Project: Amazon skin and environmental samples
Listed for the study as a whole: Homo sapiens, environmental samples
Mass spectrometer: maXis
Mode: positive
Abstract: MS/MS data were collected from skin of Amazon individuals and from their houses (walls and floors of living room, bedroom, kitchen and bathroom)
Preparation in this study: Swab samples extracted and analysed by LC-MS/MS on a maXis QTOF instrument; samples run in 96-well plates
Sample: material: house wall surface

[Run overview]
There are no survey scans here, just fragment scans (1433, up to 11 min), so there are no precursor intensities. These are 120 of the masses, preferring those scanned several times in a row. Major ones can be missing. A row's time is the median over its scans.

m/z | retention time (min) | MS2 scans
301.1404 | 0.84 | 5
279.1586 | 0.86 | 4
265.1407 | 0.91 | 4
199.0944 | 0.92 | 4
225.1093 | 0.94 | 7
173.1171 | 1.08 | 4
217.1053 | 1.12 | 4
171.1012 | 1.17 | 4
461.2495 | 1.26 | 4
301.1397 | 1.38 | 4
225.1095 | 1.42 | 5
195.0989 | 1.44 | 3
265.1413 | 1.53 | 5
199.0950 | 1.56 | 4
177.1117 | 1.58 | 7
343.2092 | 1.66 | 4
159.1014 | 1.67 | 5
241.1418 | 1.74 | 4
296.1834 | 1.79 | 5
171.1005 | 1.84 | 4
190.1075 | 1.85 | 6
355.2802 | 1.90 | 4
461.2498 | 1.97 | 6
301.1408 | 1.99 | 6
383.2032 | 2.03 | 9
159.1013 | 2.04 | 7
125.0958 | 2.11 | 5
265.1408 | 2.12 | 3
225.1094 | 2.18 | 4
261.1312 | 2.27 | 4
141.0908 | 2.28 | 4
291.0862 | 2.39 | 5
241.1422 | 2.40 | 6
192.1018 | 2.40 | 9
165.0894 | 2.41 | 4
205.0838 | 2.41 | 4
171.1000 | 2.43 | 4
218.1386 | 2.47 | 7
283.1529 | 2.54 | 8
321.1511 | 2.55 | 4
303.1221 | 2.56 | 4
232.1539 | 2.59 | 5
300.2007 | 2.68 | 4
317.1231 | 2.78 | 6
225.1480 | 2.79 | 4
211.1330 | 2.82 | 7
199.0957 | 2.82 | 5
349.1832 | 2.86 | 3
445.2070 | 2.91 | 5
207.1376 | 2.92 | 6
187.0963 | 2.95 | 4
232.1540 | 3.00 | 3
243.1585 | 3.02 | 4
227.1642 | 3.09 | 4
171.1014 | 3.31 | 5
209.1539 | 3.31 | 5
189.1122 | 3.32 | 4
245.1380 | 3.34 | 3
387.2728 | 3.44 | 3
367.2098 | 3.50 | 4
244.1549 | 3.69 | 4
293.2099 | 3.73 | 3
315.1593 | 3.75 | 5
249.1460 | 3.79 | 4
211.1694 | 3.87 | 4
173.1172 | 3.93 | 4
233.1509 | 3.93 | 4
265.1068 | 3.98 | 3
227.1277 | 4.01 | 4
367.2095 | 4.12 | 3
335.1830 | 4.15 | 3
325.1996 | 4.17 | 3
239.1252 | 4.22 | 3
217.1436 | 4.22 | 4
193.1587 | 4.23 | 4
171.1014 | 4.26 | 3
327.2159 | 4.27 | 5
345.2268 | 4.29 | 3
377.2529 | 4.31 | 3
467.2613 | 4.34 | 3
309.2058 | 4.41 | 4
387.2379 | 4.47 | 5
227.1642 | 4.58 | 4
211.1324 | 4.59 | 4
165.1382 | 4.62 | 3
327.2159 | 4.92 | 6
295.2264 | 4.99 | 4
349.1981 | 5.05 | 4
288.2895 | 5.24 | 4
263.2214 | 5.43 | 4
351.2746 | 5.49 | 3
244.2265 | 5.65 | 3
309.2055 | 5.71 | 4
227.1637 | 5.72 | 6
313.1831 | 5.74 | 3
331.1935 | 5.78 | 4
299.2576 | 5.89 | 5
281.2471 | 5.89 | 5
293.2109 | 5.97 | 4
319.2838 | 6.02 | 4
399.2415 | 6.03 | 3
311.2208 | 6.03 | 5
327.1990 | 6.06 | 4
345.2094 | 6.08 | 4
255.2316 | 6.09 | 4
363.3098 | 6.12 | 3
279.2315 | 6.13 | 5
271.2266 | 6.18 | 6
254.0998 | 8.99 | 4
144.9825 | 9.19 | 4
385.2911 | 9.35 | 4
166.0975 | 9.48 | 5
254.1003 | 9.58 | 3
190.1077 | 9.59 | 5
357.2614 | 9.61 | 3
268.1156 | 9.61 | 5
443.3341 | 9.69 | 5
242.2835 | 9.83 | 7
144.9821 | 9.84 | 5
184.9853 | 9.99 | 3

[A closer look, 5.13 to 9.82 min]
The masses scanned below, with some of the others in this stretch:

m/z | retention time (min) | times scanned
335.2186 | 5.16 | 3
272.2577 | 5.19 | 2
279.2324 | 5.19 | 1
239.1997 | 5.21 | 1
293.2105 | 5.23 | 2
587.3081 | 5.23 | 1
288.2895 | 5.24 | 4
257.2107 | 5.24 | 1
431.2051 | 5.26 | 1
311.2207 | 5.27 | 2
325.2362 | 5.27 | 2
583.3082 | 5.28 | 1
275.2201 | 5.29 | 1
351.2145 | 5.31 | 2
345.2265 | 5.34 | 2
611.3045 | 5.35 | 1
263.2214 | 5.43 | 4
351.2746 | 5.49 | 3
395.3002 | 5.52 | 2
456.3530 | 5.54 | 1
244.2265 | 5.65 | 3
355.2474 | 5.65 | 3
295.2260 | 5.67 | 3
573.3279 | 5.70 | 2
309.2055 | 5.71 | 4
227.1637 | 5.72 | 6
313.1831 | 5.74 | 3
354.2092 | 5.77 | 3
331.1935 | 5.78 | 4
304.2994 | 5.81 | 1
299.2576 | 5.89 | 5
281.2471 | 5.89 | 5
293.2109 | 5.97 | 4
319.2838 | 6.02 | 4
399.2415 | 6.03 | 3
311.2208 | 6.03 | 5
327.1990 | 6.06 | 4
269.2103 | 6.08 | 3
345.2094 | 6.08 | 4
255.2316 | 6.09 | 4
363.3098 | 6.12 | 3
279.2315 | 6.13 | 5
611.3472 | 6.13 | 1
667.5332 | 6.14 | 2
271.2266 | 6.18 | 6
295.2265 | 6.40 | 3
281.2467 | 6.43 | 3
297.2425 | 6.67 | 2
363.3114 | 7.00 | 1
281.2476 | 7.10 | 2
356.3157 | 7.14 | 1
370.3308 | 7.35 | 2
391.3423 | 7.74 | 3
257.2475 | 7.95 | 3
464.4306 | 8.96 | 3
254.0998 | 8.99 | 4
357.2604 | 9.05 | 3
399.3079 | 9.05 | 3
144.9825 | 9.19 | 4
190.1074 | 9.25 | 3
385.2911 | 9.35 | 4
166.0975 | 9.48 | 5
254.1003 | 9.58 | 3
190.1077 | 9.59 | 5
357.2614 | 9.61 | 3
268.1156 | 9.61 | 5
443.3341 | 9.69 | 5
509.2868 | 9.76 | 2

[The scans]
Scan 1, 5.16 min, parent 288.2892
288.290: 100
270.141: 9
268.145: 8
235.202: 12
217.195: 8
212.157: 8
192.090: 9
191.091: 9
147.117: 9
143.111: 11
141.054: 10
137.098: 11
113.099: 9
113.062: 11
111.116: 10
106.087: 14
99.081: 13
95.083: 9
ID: Ion formula probably C17H38NO2+. This scan alone may not settle the call.

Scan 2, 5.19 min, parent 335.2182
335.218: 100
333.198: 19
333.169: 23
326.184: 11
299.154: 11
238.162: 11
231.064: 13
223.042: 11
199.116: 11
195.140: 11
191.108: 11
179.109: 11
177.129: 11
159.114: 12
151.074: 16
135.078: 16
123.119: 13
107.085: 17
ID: Ion formula probably C18H32NaO4+. This scan alone may not settle the call.

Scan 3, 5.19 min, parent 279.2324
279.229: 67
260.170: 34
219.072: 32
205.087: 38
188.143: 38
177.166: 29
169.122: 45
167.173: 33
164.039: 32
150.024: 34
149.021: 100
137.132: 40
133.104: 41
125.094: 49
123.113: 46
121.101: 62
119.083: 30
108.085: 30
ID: Low-mass fragments fit 121.101 C9H13+.

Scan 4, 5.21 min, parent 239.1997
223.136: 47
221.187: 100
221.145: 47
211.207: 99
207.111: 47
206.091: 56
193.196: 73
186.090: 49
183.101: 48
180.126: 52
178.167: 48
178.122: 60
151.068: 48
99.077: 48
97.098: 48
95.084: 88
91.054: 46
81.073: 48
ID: Ion formula probably C15H27O2+. Much of the strong signal is not assigned to this ion.

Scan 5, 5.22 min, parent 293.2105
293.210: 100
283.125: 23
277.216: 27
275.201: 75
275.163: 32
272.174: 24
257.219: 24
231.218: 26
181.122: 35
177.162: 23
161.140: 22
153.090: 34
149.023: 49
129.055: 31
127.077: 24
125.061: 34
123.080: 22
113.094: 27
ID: The ion is C18H29O3+. This scan alone may not settle the call.

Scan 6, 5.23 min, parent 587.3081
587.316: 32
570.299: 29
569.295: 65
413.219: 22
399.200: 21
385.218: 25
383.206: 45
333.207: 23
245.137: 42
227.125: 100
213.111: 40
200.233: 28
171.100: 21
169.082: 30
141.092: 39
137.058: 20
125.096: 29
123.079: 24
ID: Precursor loses H2O to 569.295. Low-mass fragments fit 141.092 C8H13O2+.

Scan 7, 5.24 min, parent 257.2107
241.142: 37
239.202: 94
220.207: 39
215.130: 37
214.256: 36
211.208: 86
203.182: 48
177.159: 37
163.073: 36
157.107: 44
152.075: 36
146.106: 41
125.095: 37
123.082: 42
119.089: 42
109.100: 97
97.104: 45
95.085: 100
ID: The ion is C15H29O3+. Much of the strong signal is not assigned to this ion.

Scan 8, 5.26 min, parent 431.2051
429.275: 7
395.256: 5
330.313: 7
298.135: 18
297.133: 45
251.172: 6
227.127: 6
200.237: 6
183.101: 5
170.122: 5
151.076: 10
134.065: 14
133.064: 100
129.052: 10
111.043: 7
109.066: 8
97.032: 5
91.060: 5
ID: Ion formula probably C24H31O7+. This scan alone may not settle the call. Estimated probability 0.79.
Peaks: m/z 111.043 C6H7O2+; m/z 133.064 C9H9O+; m/z 151.076 C9H11O2+; m/z 183.101 C10H15O3+; m/z 227.127 C12H19O4+; m/z 297.133 C15H21O6+ loss of C9H10O

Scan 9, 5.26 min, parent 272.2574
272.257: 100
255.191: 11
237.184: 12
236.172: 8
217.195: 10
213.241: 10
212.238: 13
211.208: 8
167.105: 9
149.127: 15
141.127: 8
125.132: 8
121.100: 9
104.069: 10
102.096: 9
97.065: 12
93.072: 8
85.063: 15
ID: Ion formula probably C16H34NO2+. This scan alone may not settle the call.

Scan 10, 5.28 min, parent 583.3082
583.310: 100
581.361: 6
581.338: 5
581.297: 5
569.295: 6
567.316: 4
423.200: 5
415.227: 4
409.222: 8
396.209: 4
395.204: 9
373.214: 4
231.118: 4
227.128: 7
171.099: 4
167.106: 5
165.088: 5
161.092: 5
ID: Ion formula probably C28H48NaO11+. Another ion of the same compound would help confirm this.

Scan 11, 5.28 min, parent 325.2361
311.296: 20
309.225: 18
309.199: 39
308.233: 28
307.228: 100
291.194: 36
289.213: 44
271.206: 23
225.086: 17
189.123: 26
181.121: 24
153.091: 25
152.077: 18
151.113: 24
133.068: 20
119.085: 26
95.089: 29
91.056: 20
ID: Ion formula probably C19H33O4+. This scan alone may not settle the call. Much of the strong signal is not assigned to this ion.

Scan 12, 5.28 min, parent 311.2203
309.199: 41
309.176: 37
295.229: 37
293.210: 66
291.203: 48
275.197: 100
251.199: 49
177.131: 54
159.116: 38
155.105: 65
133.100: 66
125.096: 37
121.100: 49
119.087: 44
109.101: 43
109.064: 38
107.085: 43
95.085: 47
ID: Ion formula probably C18H31O4+. This scan alone may not settle the call.

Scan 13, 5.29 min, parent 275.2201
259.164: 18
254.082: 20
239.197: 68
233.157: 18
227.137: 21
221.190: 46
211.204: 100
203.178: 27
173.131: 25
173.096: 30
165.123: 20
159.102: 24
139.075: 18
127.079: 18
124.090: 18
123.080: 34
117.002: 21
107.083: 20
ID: The ion is C15H31O4+. This scan alone may not settle the call.

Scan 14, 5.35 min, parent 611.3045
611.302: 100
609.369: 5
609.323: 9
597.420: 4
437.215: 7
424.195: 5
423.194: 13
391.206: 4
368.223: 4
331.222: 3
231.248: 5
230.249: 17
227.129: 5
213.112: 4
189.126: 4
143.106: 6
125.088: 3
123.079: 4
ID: The ion is C29H48NaO12+. Another ion of the same compound would help confirm this.

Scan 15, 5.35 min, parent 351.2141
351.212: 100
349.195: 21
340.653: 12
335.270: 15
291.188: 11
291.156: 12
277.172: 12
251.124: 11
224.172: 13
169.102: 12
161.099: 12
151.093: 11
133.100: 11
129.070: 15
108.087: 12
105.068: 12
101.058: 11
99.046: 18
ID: Ion formula probably C18H32NaO5+. Another ion of the same compound would help confirm this.

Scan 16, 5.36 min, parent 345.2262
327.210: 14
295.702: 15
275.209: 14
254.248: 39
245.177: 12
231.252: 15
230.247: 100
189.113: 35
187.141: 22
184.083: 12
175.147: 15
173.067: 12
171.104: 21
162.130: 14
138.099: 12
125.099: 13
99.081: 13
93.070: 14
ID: Ion formula probably C18H33O6+. This scan alone may not settle the call. Much of the strong signal is not assigned to this ion.

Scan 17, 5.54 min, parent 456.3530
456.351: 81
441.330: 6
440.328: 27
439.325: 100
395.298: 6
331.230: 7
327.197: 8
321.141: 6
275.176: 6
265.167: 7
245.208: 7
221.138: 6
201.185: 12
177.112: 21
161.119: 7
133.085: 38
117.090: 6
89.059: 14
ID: C22H50NO8+; most likely C22H46O8 as [M+NH4]+. No structure assigned. Estimated probability 0.95.
Peaks: m/z 89.059 C4H9O2+; m/z 133.085 C6H13O3+; m/z 177.112 C8H17O4+; m/z 201.185 C12H25O2+; m/z 221.138 C10H21O5+; m/z 395.298 C20H43O7+ loss of C2H7NO; m/z 439.325 C22H47O8+ loss of NH3; m/z 456.351 C22H50NO8+ (precursor)
Possible structures for C22H46O8 [M+NH4]+ (probability): CCCCCCCCOCCOCCOCCOCCOCCOCCOCCO: 27%; CCCCC(CC)COCCOCCOCCOCCOCCOCCOCCO: 3%; not listed: 70%

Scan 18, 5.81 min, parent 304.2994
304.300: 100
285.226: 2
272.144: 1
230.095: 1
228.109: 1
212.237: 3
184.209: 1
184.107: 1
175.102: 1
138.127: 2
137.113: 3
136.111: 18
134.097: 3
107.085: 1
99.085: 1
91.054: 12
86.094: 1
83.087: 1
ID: The ion is C21H38N+. Estimated probability 0.98.
Peaks: m/z 91.054 C7H7+; m/z 107.085 C8H11+ loss of C13H27N; m/z 134.097 C9H12N+ loss of C12H26; m/z 136.111 C9H14N+ loss of C12H24; m/z 138.127 C9H16N+ loss of C12H22; m/z 212.237 C14H30N+ loss of C7H8; m/z 304.300 C21H38N+ (precursor)

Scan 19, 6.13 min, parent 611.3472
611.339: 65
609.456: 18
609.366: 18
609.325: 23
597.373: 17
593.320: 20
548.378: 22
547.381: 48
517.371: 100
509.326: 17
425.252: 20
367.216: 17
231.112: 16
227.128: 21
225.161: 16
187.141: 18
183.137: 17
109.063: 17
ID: No annotation.

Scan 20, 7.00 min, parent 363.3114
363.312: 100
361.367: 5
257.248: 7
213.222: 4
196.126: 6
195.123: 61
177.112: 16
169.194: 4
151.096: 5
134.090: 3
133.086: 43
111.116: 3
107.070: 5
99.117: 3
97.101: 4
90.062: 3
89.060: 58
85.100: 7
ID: Level 3: C20H42O5 | [M+H]+ | 3,6,9,12-Tetraoxatetracosan-1-ol or isomer | CCCCCCCCCCCCOCCOCCOCCOCCO Chain isomers are possible.
Peaks: m/z 151.096 C6H15O4+; m/z 169.194 C12H25+ loss of C8H18O5; m/z 195.123 C8H19O5+ loss of C12H24; m/z 213.222 C14H29O+ loss of C6H14O4; m/z 257.248 C16H33O2+ loss of C4H10O3; m/z 363.312 C20H43O5+ (precursor)

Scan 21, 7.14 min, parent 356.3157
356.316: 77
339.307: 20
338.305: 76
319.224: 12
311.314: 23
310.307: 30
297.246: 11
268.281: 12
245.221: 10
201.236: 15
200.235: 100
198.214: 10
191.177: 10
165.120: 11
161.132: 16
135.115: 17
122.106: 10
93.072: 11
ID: The ion is C21H42NO3+.

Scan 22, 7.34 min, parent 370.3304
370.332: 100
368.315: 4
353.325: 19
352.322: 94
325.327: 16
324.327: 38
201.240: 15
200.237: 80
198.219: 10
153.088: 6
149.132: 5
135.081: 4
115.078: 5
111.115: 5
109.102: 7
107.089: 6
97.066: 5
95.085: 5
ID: C22H44NO3+; most likely C22H43NO3 as [M+H]+. No structure assigned. Estimated probability 0.94.
Peaks: m/z 95.085 C7H11+; m/z 109.102 C8H13+; m/z 135.081 C9H11O+; m/z 149.132 C11H17+; m/z 200.237 C13H30N+ loss of C9H14O3; m/z 324.327 C21H42NO+ loss of CH2O2; m/z 352.322 C22H42NO2+ loss of H2O; m/z 370.332 C22H44NO3+ (precursor)

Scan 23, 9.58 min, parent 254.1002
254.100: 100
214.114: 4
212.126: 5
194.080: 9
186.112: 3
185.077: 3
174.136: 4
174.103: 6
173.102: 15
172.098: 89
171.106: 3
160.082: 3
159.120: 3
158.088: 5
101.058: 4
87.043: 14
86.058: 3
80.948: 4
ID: The ion is C10H17NNaO5+. Another ion of the same compound would help confirm this. Estimated probability 0.91.
Peaks: m/z 172.098 C8H14NO3+ loss of C2H3NaO2; m/z 194.080 C10H12NO3+; m/z 254.100 C10H17NNaO5+ (precursor)

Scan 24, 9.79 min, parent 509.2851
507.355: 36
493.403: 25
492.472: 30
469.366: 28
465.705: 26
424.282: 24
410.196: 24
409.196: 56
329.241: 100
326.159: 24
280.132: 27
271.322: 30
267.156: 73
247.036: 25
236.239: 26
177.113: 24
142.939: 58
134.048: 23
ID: Unassigned.

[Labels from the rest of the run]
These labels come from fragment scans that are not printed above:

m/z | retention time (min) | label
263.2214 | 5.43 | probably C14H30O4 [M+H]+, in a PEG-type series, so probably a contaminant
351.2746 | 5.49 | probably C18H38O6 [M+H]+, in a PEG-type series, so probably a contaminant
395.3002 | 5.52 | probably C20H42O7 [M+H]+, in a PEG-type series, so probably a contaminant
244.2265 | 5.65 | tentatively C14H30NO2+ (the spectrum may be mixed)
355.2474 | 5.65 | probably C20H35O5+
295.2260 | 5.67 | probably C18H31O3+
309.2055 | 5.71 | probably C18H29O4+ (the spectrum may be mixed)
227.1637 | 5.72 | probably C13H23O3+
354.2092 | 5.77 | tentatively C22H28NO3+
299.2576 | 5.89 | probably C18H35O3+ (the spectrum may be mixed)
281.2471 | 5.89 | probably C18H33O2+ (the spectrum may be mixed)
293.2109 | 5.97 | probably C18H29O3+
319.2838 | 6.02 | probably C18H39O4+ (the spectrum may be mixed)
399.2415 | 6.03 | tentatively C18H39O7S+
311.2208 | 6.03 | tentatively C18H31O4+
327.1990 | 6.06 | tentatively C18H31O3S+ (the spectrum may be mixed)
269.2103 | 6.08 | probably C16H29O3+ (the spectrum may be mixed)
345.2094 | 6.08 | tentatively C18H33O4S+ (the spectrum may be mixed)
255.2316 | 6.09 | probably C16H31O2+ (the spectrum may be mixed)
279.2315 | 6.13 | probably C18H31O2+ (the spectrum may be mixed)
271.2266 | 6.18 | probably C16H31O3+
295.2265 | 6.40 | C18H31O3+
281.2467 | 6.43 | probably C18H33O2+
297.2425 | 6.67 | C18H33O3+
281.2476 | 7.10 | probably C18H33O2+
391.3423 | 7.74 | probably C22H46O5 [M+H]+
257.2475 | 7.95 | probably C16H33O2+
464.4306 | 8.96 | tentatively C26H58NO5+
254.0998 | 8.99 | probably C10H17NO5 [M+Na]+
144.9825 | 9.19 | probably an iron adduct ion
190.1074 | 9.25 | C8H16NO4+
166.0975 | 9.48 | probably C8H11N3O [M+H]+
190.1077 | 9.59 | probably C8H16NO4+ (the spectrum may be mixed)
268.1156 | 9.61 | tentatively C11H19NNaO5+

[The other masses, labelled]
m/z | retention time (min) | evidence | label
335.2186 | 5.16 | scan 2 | tentatively C18H32NaO4+
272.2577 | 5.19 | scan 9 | tentatively C16H34NO2+
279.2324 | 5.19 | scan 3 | unlabelled
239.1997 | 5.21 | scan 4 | tentatively C15H27O2+ (the spectrum may be mixed)
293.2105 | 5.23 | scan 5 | probably C18H29O3+
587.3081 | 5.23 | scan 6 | unlabelled
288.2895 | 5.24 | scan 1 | tentatively C17H38NO2+
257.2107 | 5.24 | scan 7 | probably C15H29O3+ (the spectrum may be mixed)
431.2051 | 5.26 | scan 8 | tentatively C24H31O7+
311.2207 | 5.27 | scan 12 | tentatively C18H31O4+
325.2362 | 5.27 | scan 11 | tentatively C19H33O4+ (the spectrum may be mixed)
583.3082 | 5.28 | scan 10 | tentatively C28H48NaO11+
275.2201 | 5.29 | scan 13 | probably C15H31O4+
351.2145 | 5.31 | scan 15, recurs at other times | tentatively C18H32NaO5+ (perhaps background, or a peak's tail)
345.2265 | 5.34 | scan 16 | tentatively C18H33O6+ (the spectrum may be mixed)
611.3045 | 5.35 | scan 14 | probably C29H48NaO12+
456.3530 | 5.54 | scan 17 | probably C22H46O8 [M+NH4]+, in a PEG-type series, so probably a contaminant
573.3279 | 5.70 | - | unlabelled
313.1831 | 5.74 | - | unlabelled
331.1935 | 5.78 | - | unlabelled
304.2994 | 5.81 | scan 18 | C21H38N+
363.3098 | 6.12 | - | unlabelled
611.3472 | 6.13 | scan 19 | unlabelled
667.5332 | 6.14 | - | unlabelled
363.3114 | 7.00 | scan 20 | tentatively 3,6,9,12-Tetraoxatetracosan-1-ol or an isomer, C20H42O5 [M+H]+, usually a lab contaminant
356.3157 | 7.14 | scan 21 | probably C21H42NO3+
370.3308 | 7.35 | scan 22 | probably C22H43NO3 [M+H]+
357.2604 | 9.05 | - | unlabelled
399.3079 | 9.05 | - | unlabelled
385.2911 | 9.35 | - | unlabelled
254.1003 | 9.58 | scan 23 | probably C10H17NNaO5+
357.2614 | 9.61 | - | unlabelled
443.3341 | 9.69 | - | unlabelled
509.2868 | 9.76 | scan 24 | unlabelled